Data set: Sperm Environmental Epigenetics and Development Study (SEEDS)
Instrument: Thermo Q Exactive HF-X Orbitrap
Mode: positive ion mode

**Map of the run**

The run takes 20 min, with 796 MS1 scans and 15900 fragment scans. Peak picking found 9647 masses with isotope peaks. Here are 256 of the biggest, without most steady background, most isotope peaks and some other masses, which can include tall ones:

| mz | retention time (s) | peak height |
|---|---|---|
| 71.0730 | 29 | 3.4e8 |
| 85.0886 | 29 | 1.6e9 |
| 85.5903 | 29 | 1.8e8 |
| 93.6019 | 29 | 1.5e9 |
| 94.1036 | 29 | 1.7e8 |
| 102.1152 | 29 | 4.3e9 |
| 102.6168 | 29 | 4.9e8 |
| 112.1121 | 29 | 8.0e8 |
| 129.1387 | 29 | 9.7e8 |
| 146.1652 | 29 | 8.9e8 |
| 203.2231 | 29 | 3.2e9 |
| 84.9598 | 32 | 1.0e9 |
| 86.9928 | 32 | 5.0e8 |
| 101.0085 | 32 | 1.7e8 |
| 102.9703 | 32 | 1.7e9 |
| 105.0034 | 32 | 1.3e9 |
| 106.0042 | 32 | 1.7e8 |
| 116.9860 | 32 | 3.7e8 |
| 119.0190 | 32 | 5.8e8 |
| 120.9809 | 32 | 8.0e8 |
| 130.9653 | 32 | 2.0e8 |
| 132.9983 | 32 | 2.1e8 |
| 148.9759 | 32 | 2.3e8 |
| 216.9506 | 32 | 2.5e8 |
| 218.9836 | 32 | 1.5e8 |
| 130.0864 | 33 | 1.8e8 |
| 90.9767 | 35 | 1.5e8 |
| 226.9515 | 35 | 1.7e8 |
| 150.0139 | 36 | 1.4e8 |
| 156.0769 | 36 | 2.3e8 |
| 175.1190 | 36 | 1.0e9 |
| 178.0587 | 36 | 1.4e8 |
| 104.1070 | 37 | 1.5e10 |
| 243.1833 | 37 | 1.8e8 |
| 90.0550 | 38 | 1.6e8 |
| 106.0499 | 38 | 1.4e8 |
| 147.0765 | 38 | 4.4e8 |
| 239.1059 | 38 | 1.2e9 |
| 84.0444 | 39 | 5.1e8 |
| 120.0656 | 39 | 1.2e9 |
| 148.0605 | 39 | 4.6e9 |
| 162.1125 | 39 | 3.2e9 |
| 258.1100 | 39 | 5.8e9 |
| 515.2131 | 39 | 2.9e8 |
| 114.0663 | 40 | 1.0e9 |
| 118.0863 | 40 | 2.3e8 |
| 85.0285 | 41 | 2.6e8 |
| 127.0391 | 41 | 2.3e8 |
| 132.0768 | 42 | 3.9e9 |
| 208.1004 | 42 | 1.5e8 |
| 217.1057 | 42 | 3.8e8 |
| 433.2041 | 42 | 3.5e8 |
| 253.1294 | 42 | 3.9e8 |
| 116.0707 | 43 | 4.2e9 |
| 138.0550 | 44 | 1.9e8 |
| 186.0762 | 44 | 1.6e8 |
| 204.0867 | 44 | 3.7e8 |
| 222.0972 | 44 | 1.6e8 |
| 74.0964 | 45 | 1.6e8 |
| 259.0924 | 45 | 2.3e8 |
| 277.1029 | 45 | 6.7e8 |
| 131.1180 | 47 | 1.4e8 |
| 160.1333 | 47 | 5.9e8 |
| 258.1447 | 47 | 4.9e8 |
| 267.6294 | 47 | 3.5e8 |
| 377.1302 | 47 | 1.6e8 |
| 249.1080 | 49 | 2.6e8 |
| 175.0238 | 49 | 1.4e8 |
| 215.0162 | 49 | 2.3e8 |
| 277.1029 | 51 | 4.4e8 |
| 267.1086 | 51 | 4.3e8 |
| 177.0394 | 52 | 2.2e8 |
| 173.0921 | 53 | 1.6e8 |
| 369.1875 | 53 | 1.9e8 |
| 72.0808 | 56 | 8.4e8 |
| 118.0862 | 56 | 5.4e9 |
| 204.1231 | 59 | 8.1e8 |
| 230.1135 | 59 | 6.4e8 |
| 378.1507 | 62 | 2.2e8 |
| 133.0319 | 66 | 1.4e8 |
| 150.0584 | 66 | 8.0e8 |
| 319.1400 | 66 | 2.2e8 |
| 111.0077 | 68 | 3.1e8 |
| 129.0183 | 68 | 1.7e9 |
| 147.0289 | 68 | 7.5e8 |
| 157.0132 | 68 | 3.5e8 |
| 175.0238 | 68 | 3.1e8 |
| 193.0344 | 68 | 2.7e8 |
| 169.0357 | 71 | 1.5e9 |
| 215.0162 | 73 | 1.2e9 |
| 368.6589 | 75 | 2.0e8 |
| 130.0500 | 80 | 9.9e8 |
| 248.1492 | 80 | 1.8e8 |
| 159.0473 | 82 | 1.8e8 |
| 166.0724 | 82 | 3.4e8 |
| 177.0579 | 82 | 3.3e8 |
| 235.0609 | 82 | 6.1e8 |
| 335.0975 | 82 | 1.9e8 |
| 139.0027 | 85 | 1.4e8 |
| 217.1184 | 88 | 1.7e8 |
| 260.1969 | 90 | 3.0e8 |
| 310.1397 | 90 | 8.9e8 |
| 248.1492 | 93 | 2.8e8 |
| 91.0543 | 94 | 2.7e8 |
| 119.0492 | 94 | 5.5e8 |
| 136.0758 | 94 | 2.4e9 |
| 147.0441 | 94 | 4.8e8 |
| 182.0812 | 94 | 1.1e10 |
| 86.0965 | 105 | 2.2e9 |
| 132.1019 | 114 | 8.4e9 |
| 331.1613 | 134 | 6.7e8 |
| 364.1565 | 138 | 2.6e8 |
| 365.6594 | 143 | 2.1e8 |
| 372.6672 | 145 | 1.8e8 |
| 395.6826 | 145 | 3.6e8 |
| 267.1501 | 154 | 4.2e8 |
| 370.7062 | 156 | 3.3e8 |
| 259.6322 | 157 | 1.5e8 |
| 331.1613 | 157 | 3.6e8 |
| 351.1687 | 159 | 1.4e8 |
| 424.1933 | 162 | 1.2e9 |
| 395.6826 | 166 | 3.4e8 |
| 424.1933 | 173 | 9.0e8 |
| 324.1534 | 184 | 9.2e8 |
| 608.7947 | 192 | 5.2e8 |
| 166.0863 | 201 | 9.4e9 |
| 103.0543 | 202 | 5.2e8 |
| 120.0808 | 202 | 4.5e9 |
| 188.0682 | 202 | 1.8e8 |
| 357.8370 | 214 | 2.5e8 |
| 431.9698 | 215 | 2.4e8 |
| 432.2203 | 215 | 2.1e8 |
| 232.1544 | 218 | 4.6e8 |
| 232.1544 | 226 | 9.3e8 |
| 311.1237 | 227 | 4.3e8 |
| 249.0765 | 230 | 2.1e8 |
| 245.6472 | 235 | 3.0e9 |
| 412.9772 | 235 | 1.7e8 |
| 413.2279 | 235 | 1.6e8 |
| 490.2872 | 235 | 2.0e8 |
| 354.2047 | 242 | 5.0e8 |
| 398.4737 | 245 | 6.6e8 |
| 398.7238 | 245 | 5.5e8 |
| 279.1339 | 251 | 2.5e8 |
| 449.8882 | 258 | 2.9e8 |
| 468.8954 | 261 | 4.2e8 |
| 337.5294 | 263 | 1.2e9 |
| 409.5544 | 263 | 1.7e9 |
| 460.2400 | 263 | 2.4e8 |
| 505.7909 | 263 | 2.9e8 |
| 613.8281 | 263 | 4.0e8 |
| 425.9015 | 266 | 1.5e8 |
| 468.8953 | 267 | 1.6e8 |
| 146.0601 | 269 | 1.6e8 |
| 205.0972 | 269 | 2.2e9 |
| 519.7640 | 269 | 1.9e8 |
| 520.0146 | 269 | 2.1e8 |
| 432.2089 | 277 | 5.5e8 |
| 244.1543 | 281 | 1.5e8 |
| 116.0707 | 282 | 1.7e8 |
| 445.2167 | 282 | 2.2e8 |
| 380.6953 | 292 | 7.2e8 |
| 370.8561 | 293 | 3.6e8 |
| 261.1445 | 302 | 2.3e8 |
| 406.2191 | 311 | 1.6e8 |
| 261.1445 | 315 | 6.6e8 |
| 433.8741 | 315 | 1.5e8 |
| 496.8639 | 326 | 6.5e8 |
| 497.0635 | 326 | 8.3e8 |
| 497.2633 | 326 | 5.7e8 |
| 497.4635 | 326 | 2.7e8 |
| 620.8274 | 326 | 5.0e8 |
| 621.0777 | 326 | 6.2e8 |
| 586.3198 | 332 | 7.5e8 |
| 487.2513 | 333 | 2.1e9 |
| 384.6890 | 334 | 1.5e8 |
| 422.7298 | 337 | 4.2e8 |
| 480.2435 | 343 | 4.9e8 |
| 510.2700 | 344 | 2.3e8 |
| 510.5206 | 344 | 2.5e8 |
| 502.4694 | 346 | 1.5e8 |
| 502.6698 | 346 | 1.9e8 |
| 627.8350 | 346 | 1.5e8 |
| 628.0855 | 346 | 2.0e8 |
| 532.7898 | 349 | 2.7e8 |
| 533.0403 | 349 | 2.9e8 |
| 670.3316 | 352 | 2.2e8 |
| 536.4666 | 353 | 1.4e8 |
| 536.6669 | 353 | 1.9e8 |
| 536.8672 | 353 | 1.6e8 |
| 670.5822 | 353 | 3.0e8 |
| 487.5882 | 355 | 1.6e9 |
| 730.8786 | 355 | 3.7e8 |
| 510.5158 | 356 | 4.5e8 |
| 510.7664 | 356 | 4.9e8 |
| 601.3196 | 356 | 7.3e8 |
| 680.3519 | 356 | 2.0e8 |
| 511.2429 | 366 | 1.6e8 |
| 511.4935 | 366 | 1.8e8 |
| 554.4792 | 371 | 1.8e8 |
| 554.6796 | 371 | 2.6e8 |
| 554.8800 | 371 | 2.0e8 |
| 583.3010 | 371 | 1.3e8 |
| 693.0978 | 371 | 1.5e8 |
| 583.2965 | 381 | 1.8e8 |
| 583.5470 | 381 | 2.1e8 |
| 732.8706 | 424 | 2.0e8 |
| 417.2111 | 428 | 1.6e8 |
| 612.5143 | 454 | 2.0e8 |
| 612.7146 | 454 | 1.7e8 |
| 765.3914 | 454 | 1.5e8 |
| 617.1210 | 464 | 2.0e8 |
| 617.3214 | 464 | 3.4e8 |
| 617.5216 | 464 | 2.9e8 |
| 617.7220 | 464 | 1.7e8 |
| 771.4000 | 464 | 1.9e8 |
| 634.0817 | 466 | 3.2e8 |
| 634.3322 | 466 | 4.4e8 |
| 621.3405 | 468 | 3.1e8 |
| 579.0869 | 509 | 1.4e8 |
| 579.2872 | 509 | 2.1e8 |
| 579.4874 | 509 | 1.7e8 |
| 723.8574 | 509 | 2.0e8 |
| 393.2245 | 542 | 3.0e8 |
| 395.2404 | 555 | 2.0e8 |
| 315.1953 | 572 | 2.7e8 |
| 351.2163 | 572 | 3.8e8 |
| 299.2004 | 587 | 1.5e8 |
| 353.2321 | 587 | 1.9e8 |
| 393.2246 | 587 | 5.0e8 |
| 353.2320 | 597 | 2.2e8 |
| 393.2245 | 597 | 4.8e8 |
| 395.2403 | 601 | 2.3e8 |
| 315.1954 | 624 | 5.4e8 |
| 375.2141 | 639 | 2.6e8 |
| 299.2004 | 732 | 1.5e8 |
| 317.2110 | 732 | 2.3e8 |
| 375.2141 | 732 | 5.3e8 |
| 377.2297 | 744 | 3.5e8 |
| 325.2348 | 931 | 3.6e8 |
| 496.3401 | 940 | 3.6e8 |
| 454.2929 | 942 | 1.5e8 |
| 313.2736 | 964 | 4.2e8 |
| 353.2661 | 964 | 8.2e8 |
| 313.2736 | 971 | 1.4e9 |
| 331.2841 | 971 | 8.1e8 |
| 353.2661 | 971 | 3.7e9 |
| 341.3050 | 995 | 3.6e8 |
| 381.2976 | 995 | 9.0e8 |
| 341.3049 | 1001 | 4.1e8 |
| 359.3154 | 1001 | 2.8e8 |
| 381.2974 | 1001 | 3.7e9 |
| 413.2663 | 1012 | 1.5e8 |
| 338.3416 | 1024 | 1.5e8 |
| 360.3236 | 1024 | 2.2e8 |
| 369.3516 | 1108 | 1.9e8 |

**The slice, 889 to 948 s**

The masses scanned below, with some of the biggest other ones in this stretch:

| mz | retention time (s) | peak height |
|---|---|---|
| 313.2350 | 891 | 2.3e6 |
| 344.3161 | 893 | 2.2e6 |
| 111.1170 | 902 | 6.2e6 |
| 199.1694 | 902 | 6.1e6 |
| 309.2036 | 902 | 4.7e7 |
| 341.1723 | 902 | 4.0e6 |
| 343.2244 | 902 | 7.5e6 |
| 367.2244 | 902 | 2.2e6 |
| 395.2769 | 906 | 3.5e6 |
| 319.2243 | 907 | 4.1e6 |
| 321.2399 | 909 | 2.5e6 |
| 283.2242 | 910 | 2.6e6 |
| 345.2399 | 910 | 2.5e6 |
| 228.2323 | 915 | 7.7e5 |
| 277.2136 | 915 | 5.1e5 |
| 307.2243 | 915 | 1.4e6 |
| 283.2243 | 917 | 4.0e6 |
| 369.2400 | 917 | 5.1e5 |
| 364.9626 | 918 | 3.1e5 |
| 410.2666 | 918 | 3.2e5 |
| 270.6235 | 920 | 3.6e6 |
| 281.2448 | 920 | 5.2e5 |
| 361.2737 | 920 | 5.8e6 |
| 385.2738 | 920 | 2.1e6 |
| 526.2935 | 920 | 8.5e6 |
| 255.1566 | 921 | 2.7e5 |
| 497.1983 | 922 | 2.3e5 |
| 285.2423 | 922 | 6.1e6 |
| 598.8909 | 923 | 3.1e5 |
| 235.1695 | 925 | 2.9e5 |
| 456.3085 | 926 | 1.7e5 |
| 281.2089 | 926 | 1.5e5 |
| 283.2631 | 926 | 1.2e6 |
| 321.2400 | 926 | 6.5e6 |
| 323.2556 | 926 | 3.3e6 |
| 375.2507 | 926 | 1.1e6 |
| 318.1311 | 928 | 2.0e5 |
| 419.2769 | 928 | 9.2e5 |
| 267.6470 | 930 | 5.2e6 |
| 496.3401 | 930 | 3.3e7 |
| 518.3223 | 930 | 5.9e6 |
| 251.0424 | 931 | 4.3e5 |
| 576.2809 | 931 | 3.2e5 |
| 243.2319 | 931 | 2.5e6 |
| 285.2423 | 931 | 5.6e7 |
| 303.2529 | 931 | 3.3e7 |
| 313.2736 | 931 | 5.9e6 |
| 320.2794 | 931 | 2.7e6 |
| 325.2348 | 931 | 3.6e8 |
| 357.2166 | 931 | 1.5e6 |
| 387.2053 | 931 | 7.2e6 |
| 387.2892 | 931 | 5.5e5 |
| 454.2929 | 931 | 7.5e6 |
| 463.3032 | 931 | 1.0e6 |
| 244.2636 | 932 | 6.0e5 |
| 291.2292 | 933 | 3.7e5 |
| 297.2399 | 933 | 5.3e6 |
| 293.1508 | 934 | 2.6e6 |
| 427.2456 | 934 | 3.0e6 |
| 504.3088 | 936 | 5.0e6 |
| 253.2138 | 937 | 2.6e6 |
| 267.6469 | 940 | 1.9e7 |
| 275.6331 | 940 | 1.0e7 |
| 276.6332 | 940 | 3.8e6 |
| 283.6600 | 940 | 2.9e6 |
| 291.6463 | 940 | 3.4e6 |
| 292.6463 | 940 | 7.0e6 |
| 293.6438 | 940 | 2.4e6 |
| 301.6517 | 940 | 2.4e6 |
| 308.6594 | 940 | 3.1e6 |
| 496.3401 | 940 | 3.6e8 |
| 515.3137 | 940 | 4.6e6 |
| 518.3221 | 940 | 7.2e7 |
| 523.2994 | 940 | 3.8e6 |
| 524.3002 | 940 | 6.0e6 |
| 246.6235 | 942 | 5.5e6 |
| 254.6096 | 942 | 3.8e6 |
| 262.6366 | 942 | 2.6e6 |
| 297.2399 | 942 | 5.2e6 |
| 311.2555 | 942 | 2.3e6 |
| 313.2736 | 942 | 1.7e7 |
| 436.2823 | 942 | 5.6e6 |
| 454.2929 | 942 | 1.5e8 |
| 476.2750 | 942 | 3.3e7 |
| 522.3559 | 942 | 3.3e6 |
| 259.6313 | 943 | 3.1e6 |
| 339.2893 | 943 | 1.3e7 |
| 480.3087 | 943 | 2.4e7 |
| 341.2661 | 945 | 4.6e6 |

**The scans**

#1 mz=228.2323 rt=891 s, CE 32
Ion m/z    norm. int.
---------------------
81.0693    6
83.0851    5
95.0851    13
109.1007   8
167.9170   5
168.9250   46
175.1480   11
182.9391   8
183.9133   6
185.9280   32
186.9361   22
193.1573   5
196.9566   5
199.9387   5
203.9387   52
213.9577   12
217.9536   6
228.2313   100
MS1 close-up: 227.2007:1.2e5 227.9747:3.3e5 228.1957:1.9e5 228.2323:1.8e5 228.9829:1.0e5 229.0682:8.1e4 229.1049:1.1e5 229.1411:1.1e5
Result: Best ion formula, uncertain: C14H30NO+. The call may need more than this one scan. Much of the strong signal is not assigned to this ion. The spectrum may be mixed.

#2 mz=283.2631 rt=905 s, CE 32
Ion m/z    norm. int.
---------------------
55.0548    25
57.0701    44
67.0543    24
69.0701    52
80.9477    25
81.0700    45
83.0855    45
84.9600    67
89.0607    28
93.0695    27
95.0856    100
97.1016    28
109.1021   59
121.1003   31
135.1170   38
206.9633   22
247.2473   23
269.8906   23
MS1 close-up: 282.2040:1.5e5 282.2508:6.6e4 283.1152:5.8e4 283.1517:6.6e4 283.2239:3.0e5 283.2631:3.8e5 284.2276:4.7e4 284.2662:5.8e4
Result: The ion is C18H35O2+. Confidence 1.00. Likely class: Fatty Acyls. May be an in-source fragment.
Peak formulas, by exact mass:
  55.0548 = C4H7+
  57.0701 = C4H9+
  67.0543 = C5H7+
  69.0701 = C5H9+
  81.0700 = C6H9+
  83.0855 = C6H11+
  93.0695 = C7H9+
  95.0856 = C7H11+
  97.1016 = C7H13+
  109.1021 = C8H13+
  135.1170 = C10H15+

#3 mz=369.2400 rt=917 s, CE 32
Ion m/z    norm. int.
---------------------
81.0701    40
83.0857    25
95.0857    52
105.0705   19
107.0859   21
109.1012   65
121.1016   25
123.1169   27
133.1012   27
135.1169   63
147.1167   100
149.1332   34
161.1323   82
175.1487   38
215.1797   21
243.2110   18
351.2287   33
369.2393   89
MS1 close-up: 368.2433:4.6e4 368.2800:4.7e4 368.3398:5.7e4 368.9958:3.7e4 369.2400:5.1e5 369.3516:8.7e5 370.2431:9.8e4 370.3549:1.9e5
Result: C22H34NaO3+; most likely C22H34O3 as [M+Na]+. No structure assigned. Confidence 0.94. Likely class: Steroids and steroid derivatives.
Candidates for C22H34O3 [M+Na]+, with the chance of each:
  3Beta-Hydroxy-23,24-Bisnorchol-5-Enic Acid, CC(C(=O)O)C1CCC2C3CC=C4CC(O)CCC4(C)C3CCC12C (0.12)
  Androstanolone propionate, CCC(=O)OC1CCC2C3CCC4CC(=O)CCC4(C)C3CCC12C (0.07)
  COC(=O)CC1CCC2C3CC=C4CC(O)CCC4(C)C3CCC12C (0.05)
  something else (0.76)
Peak formulas, by exact mass:
  81.0701 = C6H9+
  83.0857 = C6H11+
  95.0857 = C7H11+
  105.0705 = C8H9+
  107.0859 = C8H11+
  109.1012 = C8H13+
  121.1016 = C9H13+
  123.1169 = C9H15+
  133.1012 = C10H13+
  135.1169 = C10H15+
  147.1167 = C11H15+
  149.1332 = C11H17+
  161.1323 = C12H17+
  175.1487 = C13H19+
  215.1797 = C16H23+
  243.2110 = C18H27+
  351.2287 = C22H32NaO2+
  369.2393 = precursor

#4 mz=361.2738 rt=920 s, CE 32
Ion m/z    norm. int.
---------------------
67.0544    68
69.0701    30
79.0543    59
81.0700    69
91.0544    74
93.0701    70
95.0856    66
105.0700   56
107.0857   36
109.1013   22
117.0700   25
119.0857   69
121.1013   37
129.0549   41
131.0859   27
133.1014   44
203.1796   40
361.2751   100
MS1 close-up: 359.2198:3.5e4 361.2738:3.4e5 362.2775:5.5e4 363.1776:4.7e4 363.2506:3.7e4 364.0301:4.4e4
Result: The ion is C23H37O3+. Confidence 1.00.
Peak formulas, by exact mass:
  67.0544 = C5H7+
  69.0701 = C5H9+
  79.0543 = C6H7+
  81.0700 = C6H9+
  91.0544 = C7H7+
  93.0701 = C7H9+
  95.0856 = C7H11+
  105.0700 = C8H9+
  107.0857 = C8H11+
  109.1013 = C8H13+
  117.0700 = C9H9+
  119.0857 = C9H11+
  121.1013 = C9H13+
  129.0549 = C6H9O3+
  131.0859 = C10H11+
  133.1014 = C10H13+
  203.1796 = C15H23+
  361.2751 = precursor

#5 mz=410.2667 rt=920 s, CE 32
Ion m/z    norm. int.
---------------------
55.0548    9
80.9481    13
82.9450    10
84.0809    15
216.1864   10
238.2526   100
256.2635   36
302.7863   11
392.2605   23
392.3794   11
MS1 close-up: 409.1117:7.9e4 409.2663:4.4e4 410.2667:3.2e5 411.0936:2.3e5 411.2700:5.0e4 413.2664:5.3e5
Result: Candidate ion formulas, none certain: C19H41NO6P+ 0.61. Top candidate: [M+H]+ of C19H40NO6P. Under C19H41NO6P+: fragments: 256.2635 C16H34NO+, 238.2526 C16H32N+, 84.0809 C5H10N+, 55.0548 C4H7+.

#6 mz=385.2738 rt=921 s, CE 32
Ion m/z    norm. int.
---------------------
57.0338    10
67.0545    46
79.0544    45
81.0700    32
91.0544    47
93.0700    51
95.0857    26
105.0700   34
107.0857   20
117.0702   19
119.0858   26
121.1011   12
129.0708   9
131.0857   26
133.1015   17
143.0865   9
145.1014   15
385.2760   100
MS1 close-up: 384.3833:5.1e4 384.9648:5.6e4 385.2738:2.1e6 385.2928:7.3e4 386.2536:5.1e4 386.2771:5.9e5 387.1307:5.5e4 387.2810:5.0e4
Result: The ion is C25H37O3+. Confidence 0.99.
Peak formulas, by exact mass:
  57.0338 = C3H5O+
  67.0545 = C5H7+
  79.0544 = C6H7+
  81.0700 = C6H9+
  91.0544 = C7H7+
  93.0700 = C7H9+
  95.0857 = C7H11+
  105.0700 = C8H9+
  107.0857 = C8H11+
  117.0702 = C9H9+
  119.0858 = C9H11+
  121.1011 = C9H13+
  129.0708 = C10H9+
  131.0857 = C10H11+
  133.1015 = C10H13+
  143.0865 = C11H11+
  145.1014 = C11H13+
  385.2760 = precursor

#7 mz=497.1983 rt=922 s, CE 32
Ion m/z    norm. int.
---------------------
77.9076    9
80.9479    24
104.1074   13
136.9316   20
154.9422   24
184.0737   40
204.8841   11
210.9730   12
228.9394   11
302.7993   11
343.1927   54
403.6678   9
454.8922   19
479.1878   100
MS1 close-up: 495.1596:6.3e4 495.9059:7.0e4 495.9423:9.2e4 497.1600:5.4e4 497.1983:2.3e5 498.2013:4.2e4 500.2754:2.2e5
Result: Losses from the precursor: H2O to 479.1878. Fragments with one fitting formula: 104.1074 C5H14NO+.

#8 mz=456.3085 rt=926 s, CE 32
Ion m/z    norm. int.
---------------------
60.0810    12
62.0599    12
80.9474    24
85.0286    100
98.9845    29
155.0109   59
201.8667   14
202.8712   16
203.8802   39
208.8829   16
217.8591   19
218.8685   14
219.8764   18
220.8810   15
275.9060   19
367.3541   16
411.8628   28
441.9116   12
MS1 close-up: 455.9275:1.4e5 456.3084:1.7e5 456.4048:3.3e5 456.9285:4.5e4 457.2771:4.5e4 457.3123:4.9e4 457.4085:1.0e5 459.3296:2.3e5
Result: Fragments with one fitting formula: 85.0286 C4H5O2+, 62.0599 C2H8NO+, 60.0810 C3H10N+. The spectrum may be mixed.

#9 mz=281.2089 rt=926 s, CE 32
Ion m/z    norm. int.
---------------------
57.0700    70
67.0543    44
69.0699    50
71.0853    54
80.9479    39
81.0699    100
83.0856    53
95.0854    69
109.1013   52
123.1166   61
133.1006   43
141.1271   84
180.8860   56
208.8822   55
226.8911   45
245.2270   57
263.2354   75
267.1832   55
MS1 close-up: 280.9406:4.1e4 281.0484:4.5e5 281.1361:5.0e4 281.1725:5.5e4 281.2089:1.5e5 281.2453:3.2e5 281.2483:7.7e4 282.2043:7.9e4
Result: Fragments with one fitting formula: 83.0856 C6H11+, 81.0699 C6H9+, 71.0853 C5H11+, 69.0699 C5H9+, 67.0543 C5H7+, 57.0700 C4H9+. The spectrum may be mixed.

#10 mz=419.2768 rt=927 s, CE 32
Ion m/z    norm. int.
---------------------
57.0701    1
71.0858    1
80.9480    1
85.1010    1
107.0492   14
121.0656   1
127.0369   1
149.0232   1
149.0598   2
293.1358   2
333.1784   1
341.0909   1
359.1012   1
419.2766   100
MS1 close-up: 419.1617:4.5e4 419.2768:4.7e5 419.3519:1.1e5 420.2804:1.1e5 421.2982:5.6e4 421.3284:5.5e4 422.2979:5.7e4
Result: Fragments with one fitting formula: 107.0492 C7H7O+, 71.0858 C5H11+, 57.0701 C4H9+. Candidate ion formulas, none certain: C23H40NaO5+ 0.24.

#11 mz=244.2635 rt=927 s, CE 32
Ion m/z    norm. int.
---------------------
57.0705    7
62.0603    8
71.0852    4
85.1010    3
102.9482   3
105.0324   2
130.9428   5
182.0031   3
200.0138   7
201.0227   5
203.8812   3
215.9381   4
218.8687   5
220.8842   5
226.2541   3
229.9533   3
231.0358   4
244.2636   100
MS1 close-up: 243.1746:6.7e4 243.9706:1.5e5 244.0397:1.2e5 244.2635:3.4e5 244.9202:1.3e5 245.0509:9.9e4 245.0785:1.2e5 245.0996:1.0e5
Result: C15H34NO+; most likely C15H33NO as [M+H]+. No structure assigned. The spectrum may be mixed.

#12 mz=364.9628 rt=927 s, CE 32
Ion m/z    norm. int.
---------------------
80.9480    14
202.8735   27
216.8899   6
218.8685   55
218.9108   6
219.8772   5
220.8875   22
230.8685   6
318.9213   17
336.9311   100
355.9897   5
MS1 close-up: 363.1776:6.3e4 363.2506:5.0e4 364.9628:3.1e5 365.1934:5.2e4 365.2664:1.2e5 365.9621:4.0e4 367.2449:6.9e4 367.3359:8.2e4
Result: Likely inorganic or metal-containing ion. Confidence 0.80.

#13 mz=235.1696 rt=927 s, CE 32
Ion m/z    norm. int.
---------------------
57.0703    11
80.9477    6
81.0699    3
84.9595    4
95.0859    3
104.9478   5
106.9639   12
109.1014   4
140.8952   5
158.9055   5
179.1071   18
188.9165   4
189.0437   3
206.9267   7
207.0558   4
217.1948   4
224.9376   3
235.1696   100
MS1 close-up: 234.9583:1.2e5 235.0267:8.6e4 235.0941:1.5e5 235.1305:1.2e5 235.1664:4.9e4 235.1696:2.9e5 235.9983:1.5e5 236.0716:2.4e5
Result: The ion is C15H23O2+. The spectrum may be mixed.

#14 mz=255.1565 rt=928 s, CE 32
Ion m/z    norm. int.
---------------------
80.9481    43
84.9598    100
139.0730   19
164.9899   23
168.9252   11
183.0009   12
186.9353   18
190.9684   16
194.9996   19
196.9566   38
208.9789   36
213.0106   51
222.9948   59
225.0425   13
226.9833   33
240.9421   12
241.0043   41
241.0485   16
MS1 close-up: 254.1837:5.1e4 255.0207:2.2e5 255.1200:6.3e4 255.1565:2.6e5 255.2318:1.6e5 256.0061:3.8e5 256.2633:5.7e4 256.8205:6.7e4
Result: No annotation. The spectrum may be mixed.

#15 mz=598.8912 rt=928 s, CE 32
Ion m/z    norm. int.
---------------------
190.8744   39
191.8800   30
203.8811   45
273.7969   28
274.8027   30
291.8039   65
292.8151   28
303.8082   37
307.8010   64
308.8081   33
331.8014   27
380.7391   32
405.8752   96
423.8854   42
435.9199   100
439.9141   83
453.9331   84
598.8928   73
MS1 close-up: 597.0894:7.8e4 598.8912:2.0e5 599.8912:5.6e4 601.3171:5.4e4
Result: Likely inorganic or metal-containing ion. Confidence 0.80.

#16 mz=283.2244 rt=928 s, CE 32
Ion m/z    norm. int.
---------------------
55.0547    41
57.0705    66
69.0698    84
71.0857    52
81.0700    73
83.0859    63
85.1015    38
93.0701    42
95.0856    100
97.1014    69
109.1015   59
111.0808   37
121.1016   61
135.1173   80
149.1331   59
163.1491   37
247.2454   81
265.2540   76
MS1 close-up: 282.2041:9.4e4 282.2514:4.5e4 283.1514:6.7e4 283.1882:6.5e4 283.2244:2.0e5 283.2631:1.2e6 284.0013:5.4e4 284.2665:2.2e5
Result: Fragments with one fitting formula: 85.1015 C6H13+, 83.0859 C6H11+, 81.0700 C6H9+, 71.0857 C5H11+, 69.0698 C5H9+, 57.0705 C4H9+, 55.0547 C4H7+. The spectrum may be mixed.

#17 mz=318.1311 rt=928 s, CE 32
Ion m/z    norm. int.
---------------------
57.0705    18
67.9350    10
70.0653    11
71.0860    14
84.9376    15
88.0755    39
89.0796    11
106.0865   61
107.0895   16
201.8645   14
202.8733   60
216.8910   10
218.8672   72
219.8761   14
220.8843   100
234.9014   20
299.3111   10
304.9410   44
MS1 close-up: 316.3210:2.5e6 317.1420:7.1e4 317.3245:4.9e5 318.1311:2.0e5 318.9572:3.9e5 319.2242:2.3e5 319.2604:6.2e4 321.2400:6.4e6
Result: Fragments with one fitting formula: 106.0865 C4H12NO2+, 88.0755 C4H10NO+, 71.0860 C5H11+, 70.0653 C4H8N+, 57.0705 C4H9+.

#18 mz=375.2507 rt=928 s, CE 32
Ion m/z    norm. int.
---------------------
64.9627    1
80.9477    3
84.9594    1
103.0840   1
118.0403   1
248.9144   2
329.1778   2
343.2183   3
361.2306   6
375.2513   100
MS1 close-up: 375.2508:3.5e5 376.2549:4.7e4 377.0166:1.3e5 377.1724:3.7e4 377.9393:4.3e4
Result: The ion is C21H36NaO4+. Another ion of the same compound would help confirm this.

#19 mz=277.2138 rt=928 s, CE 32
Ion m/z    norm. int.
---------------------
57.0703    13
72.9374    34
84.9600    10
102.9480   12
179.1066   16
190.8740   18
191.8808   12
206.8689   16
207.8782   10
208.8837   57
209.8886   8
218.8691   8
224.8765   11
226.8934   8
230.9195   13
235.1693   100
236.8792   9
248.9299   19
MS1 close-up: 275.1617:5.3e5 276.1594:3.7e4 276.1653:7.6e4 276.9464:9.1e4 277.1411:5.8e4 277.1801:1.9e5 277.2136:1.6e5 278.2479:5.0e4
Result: Best ion formula, uncertain: C18H29O2+. The spectrum may be mixed.

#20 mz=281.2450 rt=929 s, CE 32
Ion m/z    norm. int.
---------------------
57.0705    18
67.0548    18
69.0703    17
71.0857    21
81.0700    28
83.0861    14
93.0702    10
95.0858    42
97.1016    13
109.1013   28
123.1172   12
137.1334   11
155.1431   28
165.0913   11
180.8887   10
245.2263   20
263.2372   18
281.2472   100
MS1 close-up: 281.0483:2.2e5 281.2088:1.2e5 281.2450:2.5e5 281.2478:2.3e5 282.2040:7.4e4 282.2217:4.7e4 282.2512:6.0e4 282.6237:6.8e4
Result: Fragments with one fitting formula: 81.0700 C6H9+, 71.0857 C5H11+, 69.0703 C5H9+, 67.0548 C5H7+, 57.0705 C4H9+. Candidate ion formulas, none certain: C16H34NaO2+ 0.11. The spectrum may be mixed.

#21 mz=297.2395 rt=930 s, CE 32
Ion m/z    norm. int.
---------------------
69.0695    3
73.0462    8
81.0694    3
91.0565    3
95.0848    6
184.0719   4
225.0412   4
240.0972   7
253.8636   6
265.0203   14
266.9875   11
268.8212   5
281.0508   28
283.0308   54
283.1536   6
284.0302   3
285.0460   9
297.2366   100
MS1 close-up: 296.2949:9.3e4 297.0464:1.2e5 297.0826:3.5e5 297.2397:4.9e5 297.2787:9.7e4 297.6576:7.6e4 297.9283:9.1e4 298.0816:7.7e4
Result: Likely siloxane background ion. This scan alone may not settle the call. Confidence 0.93. The spectrum may be mixed.

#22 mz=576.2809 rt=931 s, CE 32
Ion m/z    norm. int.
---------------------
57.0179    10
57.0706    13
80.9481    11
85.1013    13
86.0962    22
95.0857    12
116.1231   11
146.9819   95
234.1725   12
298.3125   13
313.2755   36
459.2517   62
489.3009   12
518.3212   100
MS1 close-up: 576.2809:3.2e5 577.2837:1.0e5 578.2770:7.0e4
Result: Fragments with one fitting formula: 95.0857 C7H11+, 86.0962 C5H12N+, 85.1013 C6H13+.

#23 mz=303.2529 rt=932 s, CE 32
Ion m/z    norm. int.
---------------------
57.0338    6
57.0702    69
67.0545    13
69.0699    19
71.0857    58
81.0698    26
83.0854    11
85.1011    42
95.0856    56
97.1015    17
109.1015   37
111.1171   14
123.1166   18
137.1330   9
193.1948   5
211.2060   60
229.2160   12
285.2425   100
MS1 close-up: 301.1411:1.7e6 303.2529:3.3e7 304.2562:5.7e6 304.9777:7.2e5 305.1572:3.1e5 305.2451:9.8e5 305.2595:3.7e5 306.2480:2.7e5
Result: Lipid MG 14:0 (C17H34O4, [M+H]+), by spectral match. The spectrum gives chain length, not branching or attachment site. Belongs to monoacylglycerol.
Peak formulas, by exact mass:
  57.0338 = C3H5O+
  57.0702 = C4H9+
  67.0545 = C5H7+
  69.0699 = C5H9+
  71.0857 = C5H11+
  81.0698 = C6H9+
  83.0854 = C6H11+
  85.1011 = C6H13+
  95.0856 = C7H11+
  97.1015 = C7H13+
  109.1015 = C8H13+
  111.1171 = C8H15+
  123.1166 = C9H15+
  137.1330 = C10H17+
  193.1948 = C14H25+
  211.2060 = C14H27O+
  229.2160 = C14H29O2+
  285.2425 = C17H33O3+

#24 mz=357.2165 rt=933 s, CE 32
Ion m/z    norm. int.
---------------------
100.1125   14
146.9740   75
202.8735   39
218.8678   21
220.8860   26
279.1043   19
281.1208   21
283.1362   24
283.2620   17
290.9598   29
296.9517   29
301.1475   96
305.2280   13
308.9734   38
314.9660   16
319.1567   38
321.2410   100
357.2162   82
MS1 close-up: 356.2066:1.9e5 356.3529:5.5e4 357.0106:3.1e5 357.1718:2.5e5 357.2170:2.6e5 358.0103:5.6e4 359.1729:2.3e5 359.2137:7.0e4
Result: Losses from the precursor: HCl to 321.2410. Fragments with one fitting formula: 100.1125 C6H14N+. The spectrum may be mixed.

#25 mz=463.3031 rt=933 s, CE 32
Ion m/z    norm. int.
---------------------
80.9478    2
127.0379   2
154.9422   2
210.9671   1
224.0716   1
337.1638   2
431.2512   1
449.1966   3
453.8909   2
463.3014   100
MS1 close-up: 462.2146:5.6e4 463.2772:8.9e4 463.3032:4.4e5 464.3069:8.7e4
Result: Best ion formula, uncertain: C25H44NaO6+. This scan alone may not settle the call.

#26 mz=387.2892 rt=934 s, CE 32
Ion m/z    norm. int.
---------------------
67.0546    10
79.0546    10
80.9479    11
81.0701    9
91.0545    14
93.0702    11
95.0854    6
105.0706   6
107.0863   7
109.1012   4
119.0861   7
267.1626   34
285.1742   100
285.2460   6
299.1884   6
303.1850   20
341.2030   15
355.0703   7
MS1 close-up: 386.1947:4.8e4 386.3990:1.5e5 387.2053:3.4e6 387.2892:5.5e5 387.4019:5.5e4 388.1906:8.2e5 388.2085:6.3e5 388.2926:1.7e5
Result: Best ion formula, uncertain: C25H39O3+. Much of the strong signal is not assigned to this ion. The spectrum may be mixed.

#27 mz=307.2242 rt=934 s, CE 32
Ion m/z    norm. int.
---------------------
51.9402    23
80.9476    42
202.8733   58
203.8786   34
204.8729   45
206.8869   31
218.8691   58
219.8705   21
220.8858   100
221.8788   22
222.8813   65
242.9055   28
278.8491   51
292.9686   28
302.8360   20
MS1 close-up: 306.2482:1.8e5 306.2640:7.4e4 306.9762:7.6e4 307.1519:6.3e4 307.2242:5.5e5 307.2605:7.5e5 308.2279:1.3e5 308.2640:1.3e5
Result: The ion is C17H32NaO3+. Another ion of the same compound would help confirm this. The spectrum may be mixed.

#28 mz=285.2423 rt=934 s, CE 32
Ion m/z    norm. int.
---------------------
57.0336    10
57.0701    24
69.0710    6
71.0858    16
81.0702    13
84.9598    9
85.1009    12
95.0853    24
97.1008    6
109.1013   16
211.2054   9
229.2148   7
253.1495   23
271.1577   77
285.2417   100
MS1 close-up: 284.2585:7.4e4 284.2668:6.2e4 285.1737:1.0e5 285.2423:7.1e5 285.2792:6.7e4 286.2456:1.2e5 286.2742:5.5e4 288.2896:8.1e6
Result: Comes out with scan 23, and together they fit one molecule, C17H34O4, as [M+H]+ there and [M+H-H2O]+ here. The ion is then C17H33O3+.
Peak formulas, by exact mass:
  57.0336 = C3H5O+
  57.0701 = C4H9+
  71.0858 = C5H11+
  81.0702 = C6H9+
  85.1009 = C6H13+
  95.0853 = C7H11+
  97.1008 = C7H13+
  109.1013 = C8H13+
  211.2054 = C14H27O+
  285.2417 = precursor

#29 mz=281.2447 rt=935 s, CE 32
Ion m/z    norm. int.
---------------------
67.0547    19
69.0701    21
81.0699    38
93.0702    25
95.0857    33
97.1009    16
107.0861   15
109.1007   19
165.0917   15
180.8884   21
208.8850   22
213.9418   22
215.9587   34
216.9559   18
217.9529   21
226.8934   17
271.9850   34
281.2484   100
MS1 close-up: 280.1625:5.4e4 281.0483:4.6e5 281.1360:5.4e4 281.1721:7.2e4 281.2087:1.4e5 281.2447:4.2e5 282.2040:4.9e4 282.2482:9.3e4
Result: Best ion formula, uncertain: C18H33O2+. The spectrum may be mixed.

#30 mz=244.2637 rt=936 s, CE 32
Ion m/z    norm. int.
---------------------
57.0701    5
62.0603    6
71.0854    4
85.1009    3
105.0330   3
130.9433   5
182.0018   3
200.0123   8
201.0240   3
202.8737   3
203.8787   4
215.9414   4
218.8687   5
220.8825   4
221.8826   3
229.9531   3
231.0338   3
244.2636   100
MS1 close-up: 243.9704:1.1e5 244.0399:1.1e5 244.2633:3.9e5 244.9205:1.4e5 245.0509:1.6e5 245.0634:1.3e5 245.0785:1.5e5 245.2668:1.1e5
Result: C15H34NO+; most likely C15H33NO as [M+H]+. No structure assigned. The spectrum may be mixed.

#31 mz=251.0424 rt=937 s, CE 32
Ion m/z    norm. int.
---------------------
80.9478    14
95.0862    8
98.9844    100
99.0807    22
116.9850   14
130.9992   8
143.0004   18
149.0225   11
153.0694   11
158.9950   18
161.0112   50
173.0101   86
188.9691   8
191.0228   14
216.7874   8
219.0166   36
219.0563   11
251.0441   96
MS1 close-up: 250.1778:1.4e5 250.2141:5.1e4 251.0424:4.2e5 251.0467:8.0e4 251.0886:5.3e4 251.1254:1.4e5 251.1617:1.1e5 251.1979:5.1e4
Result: Likely metal adduct ion. Confidence 0.53. The spectrum may be mixed.

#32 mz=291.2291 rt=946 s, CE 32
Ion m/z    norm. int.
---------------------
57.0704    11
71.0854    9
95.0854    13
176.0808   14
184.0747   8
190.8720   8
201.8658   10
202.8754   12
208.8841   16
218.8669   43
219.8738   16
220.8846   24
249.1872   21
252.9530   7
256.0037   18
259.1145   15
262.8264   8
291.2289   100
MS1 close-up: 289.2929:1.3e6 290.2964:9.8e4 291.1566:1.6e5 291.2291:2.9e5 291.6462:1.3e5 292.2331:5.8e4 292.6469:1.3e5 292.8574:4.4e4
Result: The ion is C17H32NaO2+. Another ion of the same compound would help confirm this. The spectrum may be mixed.

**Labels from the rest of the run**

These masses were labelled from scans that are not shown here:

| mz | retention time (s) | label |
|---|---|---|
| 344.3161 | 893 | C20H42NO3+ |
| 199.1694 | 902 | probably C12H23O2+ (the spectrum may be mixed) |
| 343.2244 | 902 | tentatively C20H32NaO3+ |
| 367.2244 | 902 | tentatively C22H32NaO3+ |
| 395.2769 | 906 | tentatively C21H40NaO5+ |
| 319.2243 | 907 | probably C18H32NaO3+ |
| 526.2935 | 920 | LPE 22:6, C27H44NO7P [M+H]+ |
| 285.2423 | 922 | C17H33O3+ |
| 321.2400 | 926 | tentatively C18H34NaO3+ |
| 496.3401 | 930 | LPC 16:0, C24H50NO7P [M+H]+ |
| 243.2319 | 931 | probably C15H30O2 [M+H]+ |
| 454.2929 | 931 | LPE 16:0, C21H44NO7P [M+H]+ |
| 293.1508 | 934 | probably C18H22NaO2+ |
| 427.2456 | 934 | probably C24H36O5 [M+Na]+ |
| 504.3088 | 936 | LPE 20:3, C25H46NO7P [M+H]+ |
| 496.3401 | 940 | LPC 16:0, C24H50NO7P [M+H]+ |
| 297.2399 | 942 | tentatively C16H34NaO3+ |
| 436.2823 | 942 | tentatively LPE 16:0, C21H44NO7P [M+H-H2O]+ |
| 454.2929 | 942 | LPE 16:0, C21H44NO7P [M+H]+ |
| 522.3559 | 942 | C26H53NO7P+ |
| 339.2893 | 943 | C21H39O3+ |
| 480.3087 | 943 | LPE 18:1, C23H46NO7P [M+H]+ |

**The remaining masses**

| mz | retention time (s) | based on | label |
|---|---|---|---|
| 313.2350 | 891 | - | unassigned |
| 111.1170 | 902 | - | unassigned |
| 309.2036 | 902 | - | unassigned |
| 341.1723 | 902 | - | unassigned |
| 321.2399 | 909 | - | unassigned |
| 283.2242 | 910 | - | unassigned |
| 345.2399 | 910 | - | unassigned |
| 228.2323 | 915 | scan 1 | tentatively C14H30NO+ (the spectrum may be mixed) |
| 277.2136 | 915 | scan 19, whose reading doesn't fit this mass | unassigned |
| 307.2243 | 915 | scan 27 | probably C17H32NaO3+ (the spectrum may be mixed) |
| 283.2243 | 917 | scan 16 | unassigned |
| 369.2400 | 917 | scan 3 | probably C22H34O3 [M+Na]+ |
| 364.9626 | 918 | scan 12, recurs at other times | probably an inorganic or metal-containing ion (perhaps background, or a peak's tail) |
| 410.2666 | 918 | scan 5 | unassigned |
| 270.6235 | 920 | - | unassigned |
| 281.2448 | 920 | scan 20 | unassigned |
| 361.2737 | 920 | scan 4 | C23H37O3+ |
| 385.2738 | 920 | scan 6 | C25H37O3+ |
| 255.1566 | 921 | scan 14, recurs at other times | unassigned (perhaps background, or a peak's tail) |
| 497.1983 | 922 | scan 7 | unassigned |
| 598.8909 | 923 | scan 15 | probably an inorganic or metal-containing ion |
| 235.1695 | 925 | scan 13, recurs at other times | probably C15H23O2+ (the spectrum may be mixed) (perhaps background, or a peak's tail) |
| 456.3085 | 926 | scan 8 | unassigned |
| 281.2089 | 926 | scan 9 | unassigned |
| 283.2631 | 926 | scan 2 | C18H35O2+ |
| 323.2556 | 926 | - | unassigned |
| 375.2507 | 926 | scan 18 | probably C21H36NaO4+ |
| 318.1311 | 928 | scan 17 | unassigned |
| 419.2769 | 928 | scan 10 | unassigned |
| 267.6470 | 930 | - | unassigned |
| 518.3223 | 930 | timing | probably [M+Na]+ of the molecule that gives 496.3401 (LPC 16:0) |
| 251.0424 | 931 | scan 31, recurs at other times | probably a metal adduct ion (perhaps background, or a peak's tail) |
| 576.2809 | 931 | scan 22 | unassigned |
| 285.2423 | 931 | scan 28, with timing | probably [M+H-H2O]+ of the molecule that gives 303.2529 (putatively MG 14:0) |
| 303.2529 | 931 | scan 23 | putatively MG 14:0, C17H34O4 [M+H]+ |
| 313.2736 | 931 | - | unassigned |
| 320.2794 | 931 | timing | probably [M+NH4]+ of the molecule that gives 303.2529 (putatively MG 14:0) |
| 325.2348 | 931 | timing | probably [M+Na]+ of the molecule that gives 303.2529 (putatively MG 14:0) |
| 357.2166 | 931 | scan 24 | unassigned |
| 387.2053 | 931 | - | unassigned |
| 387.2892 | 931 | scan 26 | tentatively C25H39O3+ (the spectrum may be mixed) |
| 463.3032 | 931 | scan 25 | tentatively C25H44NaO6+ |
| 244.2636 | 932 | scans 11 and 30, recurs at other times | probably C15H33NO [M+H]+ (the spectrum may be mixed) (perhaps background, or a peak's tail) |
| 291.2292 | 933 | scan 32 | probably C17H32NaO2+ (the spectrum may be mixed) |
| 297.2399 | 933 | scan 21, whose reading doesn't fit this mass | unassigned |
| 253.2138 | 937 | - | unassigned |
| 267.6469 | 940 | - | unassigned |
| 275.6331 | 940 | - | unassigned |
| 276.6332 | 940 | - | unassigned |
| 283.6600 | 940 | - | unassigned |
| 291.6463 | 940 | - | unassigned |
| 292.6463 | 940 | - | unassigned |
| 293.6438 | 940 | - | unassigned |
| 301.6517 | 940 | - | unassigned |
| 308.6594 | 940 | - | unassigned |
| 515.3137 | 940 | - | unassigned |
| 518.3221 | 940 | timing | probably [M+Na]+ of the molecule that gives 496.3401 (LPC 16:0) |
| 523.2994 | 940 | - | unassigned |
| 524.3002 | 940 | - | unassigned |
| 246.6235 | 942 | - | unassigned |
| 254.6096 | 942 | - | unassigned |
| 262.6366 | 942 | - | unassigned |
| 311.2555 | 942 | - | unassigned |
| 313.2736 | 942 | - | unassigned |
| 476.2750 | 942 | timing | probably [M+Na]+ of the molecule that gives 454.2929 (LPE 16:0) |
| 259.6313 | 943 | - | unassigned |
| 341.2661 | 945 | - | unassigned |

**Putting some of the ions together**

- At 930 s, 2 masses probably come from one molecule, LPC 16:0 (C24H50NO7P): 496.3401 [M+H]+ and 518.3223 [M+Na]+.
- At 931 s, 4 masses probably come from one molecule, putatively MG 14:0 (C17H34O4): 303.2529 [M+H]+, 325.2348 [M+Na]+, 320.2794 [M+NH4]+ and 285.2423 [M+H-H2O]+.
- At 940 s, 2 masses probably come from one molecule, LPC 16:0 (C24H50NO7P): 496.3401 [M+H]+ and 518.3221 [M+Na]+.
- At 942 s, 2 masses probably come from one molecule, LPE 16:0 (C21H44NO7P): 454.2929 [M+H]+ and 476.2750 [M+Na]+.